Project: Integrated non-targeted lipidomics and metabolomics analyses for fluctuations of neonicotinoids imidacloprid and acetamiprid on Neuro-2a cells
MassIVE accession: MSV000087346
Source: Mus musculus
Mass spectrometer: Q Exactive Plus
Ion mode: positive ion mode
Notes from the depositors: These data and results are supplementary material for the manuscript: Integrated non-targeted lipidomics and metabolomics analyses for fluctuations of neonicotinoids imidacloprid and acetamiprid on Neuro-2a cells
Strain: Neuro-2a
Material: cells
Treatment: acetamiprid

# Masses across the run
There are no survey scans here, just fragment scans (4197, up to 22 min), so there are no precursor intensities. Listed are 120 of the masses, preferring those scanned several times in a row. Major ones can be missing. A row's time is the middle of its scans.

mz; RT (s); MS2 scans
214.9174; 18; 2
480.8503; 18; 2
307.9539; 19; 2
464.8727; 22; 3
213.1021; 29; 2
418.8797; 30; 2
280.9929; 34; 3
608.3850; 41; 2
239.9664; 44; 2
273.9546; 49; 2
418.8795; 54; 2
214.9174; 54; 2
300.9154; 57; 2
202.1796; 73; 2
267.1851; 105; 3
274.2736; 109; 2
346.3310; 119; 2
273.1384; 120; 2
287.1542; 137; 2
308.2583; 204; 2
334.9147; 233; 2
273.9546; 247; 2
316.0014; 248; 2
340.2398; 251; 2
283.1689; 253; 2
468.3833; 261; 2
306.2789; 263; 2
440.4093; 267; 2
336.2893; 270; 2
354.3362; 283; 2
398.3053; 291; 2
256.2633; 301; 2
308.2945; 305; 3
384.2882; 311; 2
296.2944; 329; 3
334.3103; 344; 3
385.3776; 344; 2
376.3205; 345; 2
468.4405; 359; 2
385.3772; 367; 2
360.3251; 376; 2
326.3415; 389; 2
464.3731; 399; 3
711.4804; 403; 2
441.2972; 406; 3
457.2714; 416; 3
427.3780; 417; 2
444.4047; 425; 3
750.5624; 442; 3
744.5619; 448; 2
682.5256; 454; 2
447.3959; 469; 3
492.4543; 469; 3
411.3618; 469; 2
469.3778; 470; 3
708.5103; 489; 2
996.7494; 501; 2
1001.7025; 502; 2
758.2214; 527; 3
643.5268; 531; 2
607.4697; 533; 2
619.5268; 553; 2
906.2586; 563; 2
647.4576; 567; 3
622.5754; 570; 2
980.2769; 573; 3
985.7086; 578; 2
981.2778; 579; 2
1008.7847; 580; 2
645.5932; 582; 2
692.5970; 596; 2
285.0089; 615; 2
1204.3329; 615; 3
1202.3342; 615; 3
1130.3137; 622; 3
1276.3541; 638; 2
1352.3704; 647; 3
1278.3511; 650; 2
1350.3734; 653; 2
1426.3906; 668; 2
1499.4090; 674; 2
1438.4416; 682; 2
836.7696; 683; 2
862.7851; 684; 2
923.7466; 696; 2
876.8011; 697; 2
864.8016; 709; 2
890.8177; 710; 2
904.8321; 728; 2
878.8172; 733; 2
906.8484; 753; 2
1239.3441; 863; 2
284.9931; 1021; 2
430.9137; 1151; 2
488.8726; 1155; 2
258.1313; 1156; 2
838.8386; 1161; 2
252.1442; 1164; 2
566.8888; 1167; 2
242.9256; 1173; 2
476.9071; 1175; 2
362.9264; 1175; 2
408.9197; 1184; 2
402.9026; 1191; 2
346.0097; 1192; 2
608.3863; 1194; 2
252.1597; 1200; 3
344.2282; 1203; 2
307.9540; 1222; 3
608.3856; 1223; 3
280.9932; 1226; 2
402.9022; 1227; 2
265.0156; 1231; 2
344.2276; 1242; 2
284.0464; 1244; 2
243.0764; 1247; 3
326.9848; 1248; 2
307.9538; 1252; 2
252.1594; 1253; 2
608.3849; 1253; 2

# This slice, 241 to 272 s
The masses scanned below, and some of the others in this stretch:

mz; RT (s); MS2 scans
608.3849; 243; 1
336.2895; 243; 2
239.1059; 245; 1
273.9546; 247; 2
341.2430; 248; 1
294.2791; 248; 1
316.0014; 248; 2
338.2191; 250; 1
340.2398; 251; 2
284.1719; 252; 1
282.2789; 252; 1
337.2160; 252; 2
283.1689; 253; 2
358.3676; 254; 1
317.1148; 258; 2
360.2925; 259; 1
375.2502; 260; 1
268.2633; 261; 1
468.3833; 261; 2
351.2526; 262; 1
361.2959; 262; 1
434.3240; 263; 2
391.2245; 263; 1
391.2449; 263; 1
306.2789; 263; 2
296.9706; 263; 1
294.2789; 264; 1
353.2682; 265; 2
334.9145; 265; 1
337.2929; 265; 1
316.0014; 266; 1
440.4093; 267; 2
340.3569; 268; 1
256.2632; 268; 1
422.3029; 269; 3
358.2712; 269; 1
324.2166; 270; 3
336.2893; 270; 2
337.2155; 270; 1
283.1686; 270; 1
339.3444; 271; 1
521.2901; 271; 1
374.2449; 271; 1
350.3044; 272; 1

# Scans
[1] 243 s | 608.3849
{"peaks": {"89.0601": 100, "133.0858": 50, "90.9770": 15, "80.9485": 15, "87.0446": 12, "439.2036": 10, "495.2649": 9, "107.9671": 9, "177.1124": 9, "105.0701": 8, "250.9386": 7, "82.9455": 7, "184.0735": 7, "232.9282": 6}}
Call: [M+NH4]+ of C26H54O14; probably HO-PEG13-OH, OCCOCCOCCOCCOCCOCCOCCOCCOCCOCCOCCOCCOCCO or a near isomer. Estimated probability 0.83. Likely class: Organooxygen compounds.
Possible structures for C26H54O14 [M+NH4]+ (probability):
- HO-PEG13-OH, OCCOCCOCCOCCOCCOCCOCCOCCOCCOCCOCCOCCOCCO, p=0.40
- none of these, p=0.60
Peak formulas, by exact mass:
- 177.1124 C8H17O4+
- 133.0858 C6H13O3+
- 105.0701 C8H9+
- 89.0601 C4H9O2+
- 87.0446 C4H7O2+

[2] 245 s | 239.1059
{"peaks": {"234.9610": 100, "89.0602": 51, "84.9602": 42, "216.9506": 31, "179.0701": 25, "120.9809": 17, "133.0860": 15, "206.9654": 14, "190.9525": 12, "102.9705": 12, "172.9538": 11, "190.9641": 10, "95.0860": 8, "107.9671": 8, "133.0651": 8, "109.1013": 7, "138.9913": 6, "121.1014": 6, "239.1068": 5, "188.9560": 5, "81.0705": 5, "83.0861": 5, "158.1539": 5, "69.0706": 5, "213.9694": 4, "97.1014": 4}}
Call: Fragments with one fitting formula: 133.0860 C6H13O3+, 121.1014 C9H13+, 109.1013 C8H13+, 95.0860 C7H11+, 89.0602 C4H9O2+, 81.0705 C6H9+. Often a marker: 133.0860 (polyethylene glycol unit), 89.0602 (polyethylene glycol unit); isomers are possible.

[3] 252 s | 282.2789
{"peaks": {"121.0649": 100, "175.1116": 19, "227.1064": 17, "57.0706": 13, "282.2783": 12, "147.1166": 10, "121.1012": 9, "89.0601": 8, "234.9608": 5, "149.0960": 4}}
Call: Ranked ion formulas (unconfirmed): C18H36NO+, score 0.50. Fragments with one fitting formula: 57.0706 C4H9+.

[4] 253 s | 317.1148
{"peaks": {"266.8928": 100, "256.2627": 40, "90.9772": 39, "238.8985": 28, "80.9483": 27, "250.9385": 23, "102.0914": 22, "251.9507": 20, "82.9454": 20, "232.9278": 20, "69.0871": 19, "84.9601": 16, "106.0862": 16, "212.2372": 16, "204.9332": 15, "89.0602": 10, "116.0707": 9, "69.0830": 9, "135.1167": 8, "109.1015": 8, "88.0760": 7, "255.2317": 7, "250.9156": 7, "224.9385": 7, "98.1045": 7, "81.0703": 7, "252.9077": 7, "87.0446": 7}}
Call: Fragments with one fitting formula: 135.1167 C10H15+, 116.0707 C5H10NO2+, 109.1015 C8H13+, 106.0862 C4H12NO2+, 102.0914 C5H12NO+, 89.0602 C4H9O2+, 88.0760 C4H10NO+, 87.0446 C4H7O2+, 81.0703 C6H9+.

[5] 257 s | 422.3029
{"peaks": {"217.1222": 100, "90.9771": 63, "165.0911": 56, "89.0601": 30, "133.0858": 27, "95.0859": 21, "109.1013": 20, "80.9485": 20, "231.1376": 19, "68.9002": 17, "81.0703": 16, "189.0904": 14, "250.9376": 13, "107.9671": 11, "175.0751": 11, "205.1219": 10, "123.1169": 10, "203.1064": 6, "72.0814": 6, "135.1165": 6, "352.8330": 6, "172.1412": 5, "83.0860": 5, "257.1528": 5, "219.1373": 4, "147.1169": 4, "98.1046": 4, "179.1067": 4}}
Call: Ion formula probably C23H45KNO3+. Another ion of the same compound would help confirm this.

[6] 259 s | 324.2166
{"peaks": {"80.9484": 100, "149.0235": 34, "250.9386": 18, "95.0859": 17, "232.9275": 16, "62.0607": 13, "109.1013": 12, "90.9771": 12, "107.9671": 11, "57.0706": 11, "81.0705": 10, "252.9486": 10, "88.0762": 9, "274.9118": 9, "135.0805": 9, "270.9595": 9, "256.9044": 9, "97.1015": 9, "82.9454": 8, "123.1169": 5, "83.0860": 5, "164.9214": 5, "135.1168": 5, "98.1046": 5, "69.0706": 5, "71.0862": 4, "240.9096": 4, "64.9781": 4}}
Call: Ion formula probably C18H30NO4+. Some main peaks are unassigned, so the spectrum may be mixed.

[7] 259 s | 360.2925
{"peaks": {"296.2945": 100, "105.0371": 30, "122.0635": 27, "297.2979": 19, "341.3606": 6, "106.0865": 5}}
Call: Ion C20H42NO2S+, likely [M+H]+ of C20H41NO2S; structure open. Estimated probability 0.72.
Peak formulas, by exact mass:
- 296.2945 C19H38NO+
- 122.0635 C4H12NOS+
- 106.0865 C4H12NO2+
- 105.0371 C4H9OS+

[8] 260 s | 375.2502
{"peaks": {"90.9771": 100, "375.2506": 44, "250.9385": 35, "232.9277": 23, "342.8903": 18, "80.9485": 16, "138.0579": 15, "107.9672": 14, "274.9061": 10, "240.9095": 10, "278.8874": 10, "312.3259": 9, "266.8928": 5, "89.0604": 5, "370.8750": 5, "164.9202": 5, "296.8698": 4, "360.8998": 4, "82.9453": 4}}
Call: Composition C21H36NaO4+; not identified further. Another ion of the same compound would help confirm this. Some main peaks are unassigned, so the spectrum may be mixed.

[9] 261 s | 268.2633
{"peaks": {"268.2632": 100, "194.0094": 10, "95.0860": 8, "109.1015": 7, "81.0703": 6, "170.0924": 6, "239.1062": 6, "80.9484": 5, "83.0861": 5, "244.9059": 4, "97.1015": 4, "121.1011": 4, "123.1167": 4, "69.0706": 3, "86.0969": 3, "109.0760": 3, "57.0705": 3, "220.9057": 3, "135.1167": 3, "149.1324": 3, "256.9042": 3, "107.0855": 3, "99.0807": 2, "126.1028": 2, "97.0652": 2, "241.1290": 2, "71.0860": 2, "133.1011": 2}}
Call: Ion formula probably C17H34NO+. The call may need more than this one scan. Estimated probability 0.59.
Peak formulas, by exact mass:
- 268.2632 precursor
- 135.1167 C10H15+
- 133.1011 C10H13+
- 121.1011 C9H13+
- 109.1015 C8H13+
- 107.0855 C8H11+
- 99.0807 C6H11O+
- 97.1015 C7H13+
- 97.0652 C6H9O+
- 95.0860 C7H11+
- 86.0969 C5H12N+
- 83.0861 C6H11+
- 81.0703 C6H9+
- 71.0860 C5H11+
- 69.0706 C5H9+
- 57.0705 C4H9+

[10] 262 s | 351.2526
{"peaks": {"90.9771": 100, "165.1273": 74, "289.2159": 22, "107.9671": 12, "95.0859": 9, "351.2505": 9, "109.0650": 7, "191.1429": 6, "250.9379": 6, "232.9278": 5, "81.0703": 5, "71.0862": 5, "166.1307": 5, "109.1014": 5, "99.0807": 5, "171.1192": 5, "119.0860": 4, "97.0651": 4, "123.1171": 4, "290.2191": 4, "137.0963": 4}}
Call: Ion formula probably C21H35O4+. Some main peaks are unassigned, so the spectrum may be mixed.

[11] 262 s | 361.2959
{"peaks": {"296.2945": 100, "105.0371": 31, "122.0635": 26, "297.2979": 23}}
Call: Ion formula probably C20H42NO2S+. What was isolated is the M+1 isotope of that ion. Estimated probability 0.71.

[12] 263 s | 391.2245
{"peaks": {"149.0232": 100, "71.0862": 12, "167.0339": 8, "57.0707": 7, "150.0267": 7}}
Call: Ion formula probably C21H36KO4+. Another ion of the same compound would help confirm this.

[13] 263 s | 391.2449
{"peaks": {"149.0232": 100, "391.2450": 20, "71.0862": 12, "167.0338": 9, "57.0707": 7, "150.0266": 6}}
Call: Ion formula probably C21H36NaO5+. The call may need more than this one scan. Estimated probability 0.71.
Possible structures for C21H36O5 [M+Na]+ (probability):
- 1,2r-diacetoxy-4r-hydroxy-n-heptadeca-16-yne, C#CCCCCCCCCCCCC(O)CC(COC(C)=O)OC(C)=O, p=0.06
- [(2R,4R)-2-acetyloxy-1-hydroxyheptadec-16-yn-4-yl] acetate, C#CCCCCCCCCCCCC(CC(CO)OC(C)=O)OC(C)=O, p=0.06
- 1,4r-diacetoxy-2r-hydroxy-n-heptadec-16-yne, C#CCCCCCCCCCCCC(CC(O)COC(C)=O)OC(C)=O, p=0.03
- none of these, p=0.85
Peak formulas, by exact mass:
- 391.2450 precursor
- 167.0338 C8H7O4+
- 149.0232 C8H5O3+
- 71.0862 C5H11+
- 57.0707 C4H9+

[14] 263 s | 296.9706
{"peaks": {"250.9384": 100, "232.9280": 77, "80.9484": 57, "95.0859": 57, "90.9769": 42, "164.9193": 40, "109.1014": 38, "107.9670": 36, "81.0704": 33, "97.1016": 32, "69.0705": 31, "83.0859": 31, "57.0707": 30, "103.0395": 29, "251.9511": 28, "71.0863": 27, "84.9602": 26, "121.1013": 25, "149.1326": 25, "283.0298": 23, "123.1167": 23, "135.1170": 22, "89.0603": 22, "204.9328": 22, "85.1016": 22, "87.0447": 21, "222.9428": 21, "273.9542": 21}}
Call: Precursor loses CH3NO to 251.9511. Fragments with one fitting formula: 95.0859 C7H11+, 89.0603 C4H9O2+, 87.0447 C4H7O2+, 85.1016 C6H13+, 83.0859 C6H11+, 81.0704 C6H9+, 71.0863 C5H11+, 69.0705 C5H9+, 57.0707 C4H9+. Often a marker: 89.0603 (polyethylene glycol unit); isomers are possible.

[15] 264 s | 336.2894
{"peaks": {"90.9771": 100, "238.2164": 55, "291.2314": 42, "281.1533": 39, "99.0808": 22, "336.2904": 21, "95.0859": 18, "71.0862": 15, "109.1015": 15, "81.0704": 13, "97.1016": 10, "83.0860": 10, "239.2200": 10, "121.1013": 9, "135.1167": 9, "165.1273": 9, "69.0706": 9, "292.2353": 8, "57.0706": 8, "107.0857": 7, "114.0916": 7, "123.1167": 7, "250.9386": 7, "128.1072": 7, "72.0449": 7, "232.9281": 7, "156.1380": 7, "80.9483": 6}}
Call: Ion formula probably C21H38NO2+. This scan alone may not settle the call. Estimated probability 0.86.
Peak formulas, by exact mass:
- 336.2904 precursor
- 291.2314 C19H31O2+
- 238.2164 C15H28NO+
- 165.1273 C11H17O+
- 156.1380 C9H18NO+
- 135.1167 C10H15+
- 128.1072 C7H14NO+
- 121.1013 C9H13+
- 114.0916 C6H12NO+
- 109.1015 C8H13+
- 107.0857 C8H11+
- 99.0808 C6H11O+
- 97.1016 C7H13+
- 95.0859 C7H11+
- 83.0860 C6H11+
- 81.0704 C6H9+
- 72.0449 C3H6NO+
- 71.0862 C5H11+
- 69.0706 C5H9+
- 57.0706 C4H9+

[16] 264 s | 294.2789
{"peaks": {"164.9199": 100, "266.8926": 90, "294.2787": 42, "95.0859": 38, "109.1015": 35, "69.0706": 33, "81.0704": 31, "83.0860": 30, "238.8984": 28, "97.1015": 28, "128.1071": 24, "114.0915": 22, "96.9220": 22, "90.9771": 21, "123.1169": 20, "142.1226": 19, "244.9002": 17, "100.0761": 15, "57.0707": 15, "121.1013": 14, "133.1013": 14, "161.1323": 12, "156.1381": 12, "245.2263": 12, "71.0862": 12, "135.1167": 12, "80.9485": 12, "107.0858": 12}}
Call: Fragments with one fitting formula: 135.1167 C10H15+, 128.1071 C7H14NO+, 121.1013 C9H13+, 114.0915 C6H12NO+, 109.1015 C8H13+, 107.0858 C8H11+, 100.0761 C5H10NO+, 97.1015 C7H13+, 95.0859 C7H11+, 83.0860 C6H11+, 81.0704 C6H9+, 71.0862 C5H11+, 69.0706 C5H9+, 57.0707 C4H9+.

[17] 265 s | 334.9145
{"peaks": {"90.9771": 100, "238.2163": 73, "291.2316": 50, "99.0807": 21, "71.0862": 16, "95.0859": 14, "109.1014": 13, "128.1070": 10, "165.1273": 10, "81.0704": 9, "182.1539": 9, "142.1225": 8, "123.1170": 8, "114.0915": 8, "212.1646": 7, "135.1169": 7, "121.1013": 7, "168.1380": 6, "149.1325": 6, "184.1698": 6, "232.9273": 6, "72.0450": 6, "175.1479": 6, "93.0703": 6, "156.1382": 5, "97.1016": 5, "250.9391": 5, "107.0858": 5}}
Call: Fragments with one fitting formula: 121.1013 C9H13+, 114.0915 C6H12NO+, 109.1014 C8H13+, 107.0858 C8H11+, 99.0807 C6H11O+, 97.1016 C7H13+, 95.0859 C7H11+, 93.0703 C7H9+, 81.0704 C6H9+, 72.0450 C3H6NO+, 71.0862 C5H11+.

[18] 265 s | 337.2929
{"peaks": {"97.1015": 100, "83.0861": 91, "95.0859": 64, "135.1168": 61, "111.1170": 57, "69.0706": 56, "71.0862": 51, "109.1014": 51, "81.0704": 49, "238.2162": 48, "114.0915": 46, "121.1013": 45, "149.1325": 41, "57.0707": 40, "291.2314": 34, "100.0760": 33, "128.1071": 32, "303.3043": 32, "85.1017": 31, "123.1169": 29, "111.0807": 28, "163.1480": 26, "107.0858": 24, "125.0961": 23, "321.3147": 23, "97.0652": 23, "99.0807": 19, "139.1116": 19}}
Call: Fragments with one fitting formula: 163.1480 C12H19+, 149.1325 C11H17+, 135.1168 C10H15+, 128.1071 C7H14NO+, 121.1013 C9H13+, 114.0915 C6H12NO+, 111.1170 C8H15+, 111.0807 C7H11O+, 109.1014 C8H13+, 107.0858 C8H11+, 100.0760 C5H10NO+, 99.0807 C6H11O+, 97.1015 C7H13+, 97.0652 C6H9O+, 95.0859 C7H11+, 85.1017 C6H13+, 83.0861 C6H11+, 81.0704 C6H9+, 71.0862 C5H11+, 69.0706 C5H9+, 57.0707 C4H9+.

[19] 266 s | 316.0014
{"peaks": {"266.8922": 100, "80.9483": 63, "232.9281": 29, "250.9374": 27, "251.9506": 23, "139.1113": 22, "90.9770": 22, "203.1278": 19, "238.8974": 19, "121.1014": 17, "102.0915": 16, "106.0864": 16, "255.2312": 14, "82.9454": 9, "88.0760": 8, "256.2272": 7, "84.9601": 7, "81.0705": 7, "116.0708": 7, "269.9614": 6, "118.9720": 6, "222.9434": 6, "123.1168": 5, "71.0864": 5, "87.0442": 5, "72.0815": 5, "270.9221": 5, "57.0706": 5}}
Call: Fragments with one fitting formula: 106.0864 C4H12NO2+, 102.0915 C5H12NO+, 88.0760 C4H10NO+, 87.0442 C4H7O2+, 81.0705 C6H9+, 71.0864 C5H11+.

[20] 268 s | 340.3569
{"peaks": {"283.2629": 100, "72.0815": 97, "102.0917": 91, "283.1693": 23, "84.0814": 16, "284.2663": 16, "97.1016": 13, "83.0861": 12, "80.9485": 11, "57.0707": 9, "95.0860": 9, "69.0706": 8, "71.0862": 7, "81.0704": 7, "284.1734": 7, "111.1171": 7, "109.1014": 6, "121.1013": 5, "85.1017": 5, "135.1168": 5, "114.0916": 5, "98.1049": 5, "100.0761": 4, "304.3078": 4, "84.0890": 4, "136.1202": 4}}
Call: Ion formula probably C22H46NO+. Another ion of the same compound would help confirm this. Estimated probability 0.84.
Peak formulas, by exact mass:
- 135.1168 C10H15+
- 121.1013 C9H13+
- 114.0916 C6H12NO+
- 111.1171 C8H15+
- 109.1014 C8H13+
- 102.0917 C5H12NO+
- 100.0761 C5H10NO+
- 97.1016 C7H13+
- 95.0860 C7H11+
- 85.1017 C6H13+
- 84.0814 C5H10N+
- 83.0861 C6H11+
- 81.0704 C6H9+
- 72.0815 C4H10N+
- 71.0862 C5H11+
- 69.0706 C5H9+
- 57.0707 C4H9+

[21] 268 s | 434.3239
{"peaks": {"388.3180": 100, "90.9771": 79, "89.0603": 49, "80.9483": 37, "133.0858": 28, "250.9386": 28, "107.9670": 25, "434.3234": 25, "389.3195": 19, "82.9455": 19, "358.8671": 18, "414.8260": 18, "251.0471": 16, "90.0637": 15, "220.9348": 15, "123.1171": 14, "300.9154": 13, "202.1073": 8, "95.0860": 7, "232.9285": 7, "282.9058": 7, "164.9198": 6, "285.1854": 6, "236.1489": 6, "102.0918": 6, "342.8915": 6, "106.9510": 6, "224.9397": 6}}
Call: Fragments with one fitting formula: 102.0918 C5H12NO+, 95.0860 C7H11+, 89.0603 C4H9O2+. Often a marker: 89.0603 (polyethylene glycol unit); isomers are possible.

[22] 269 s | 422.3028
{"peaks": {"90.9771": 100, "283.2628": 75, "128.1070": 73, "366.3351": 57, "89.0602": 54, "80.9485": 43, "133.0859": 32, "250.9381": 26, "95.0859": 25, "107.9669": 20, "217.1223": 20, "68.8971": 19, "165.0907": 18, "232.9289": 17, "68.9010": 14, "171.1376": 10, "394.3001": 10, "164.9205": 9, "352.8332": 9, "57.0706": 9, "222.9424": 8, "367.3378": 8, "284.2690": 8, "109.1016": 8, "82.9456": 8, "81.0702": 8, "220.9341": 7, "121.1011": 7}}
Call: Ion formula probably C23H45KNO3+. Another ion of the same compound would help confirm this.

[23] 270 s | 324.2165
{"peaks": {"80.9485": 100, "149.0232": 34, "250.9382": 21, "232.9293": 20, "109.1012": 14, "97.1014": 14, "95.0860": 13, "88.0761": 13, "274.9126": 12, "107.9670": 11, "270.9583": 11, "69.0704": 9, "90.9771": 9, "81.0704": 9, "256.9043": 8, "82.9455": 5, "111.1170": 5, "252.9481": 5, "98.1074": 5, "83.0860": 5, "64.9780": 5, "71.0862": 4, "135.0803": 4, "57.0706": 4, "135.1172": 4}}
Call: Ion formula probably C18H30NO4+.

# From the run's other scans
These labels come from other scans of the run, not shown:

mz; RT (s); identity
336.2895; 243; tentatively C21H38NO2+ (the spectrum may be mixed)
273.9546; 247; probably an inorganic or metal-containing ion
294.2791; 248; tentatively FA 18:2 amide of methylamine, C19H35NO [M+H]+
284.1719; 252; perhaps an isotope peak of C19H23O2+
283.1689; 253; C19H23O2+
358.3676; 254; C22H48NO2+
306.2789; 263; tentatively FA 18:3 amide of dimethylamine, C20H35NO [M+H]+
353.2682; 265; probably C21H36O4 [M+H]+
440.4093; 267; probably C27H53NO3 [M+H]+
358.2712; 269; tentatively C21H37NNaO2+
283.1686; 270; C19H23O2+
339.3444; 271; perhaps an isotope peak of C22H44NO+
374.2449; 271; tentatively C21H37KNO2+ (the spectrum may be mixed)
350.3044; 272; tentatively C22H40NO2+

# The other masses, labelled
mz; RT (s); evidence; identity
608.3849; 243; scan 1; likely HO-PEG13-OH or an isomer, C26H54O14 [M+NH4]+, usually a lab contaminant
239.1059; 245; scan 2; unlabelled
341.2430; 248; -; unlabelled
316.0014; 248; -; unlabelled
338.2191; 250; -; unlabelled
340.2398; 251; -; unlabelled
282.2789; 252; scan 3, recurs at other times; unlabelled (perhaps background, or a peak's tail)
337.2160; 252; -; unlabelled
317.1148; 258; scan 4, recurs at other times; unlabelled (perhaps background, or a peak's tail)
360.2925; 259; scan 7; probably C20H41NO2S [M+H]+
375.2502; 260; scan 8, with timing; probably [M+Na]+ of the molecule that gives 353.2682 (C21H36O4)
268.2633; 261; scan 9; tentatively C17H34NO+
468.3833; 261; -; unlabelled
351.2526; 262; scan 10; tentatively C21H35O4+ (the spectrum may be mixed)
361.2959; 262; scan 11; perhaps an isotope peak of C20H42NO2S+
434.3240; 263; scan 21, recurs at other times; unlabelled (perhaps background, or a peak's tail)
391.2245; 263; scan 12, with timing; probably [M+K]+ of the molecule that gives 353.2682 (C21H36O4)
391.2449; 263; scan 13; tentatively C21H36NaO5+
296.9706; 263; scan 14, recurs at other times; unlabelled (perhaps background, or a peak's tail)
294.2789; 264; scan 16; unlabelled
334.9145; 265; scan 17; unlabelled
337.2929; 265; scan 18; unlabelled
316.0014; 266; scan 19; unlabelled
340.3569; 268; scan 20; tentatively C22H46NO+
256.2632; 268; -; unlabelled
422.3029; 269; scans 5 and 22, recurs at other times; tentatively C23H45KNO3+ (perhaps background, or a peak's tail)
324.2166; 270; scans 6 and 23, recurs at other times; tentatively C18H30NO4+ (the spectrum may be mixed) (perhaps background, or a peak's tail)
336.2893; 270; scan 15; tentatively C21H38NO2+
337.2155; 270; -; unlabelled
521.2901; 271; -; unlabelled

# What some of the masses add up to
- At 265 s, 3 masses probably come from one molecule, C21H36O4: 353.2682 [M+H]+, 375.2502 [M+Na]+ and 391.2245 [M+K]+.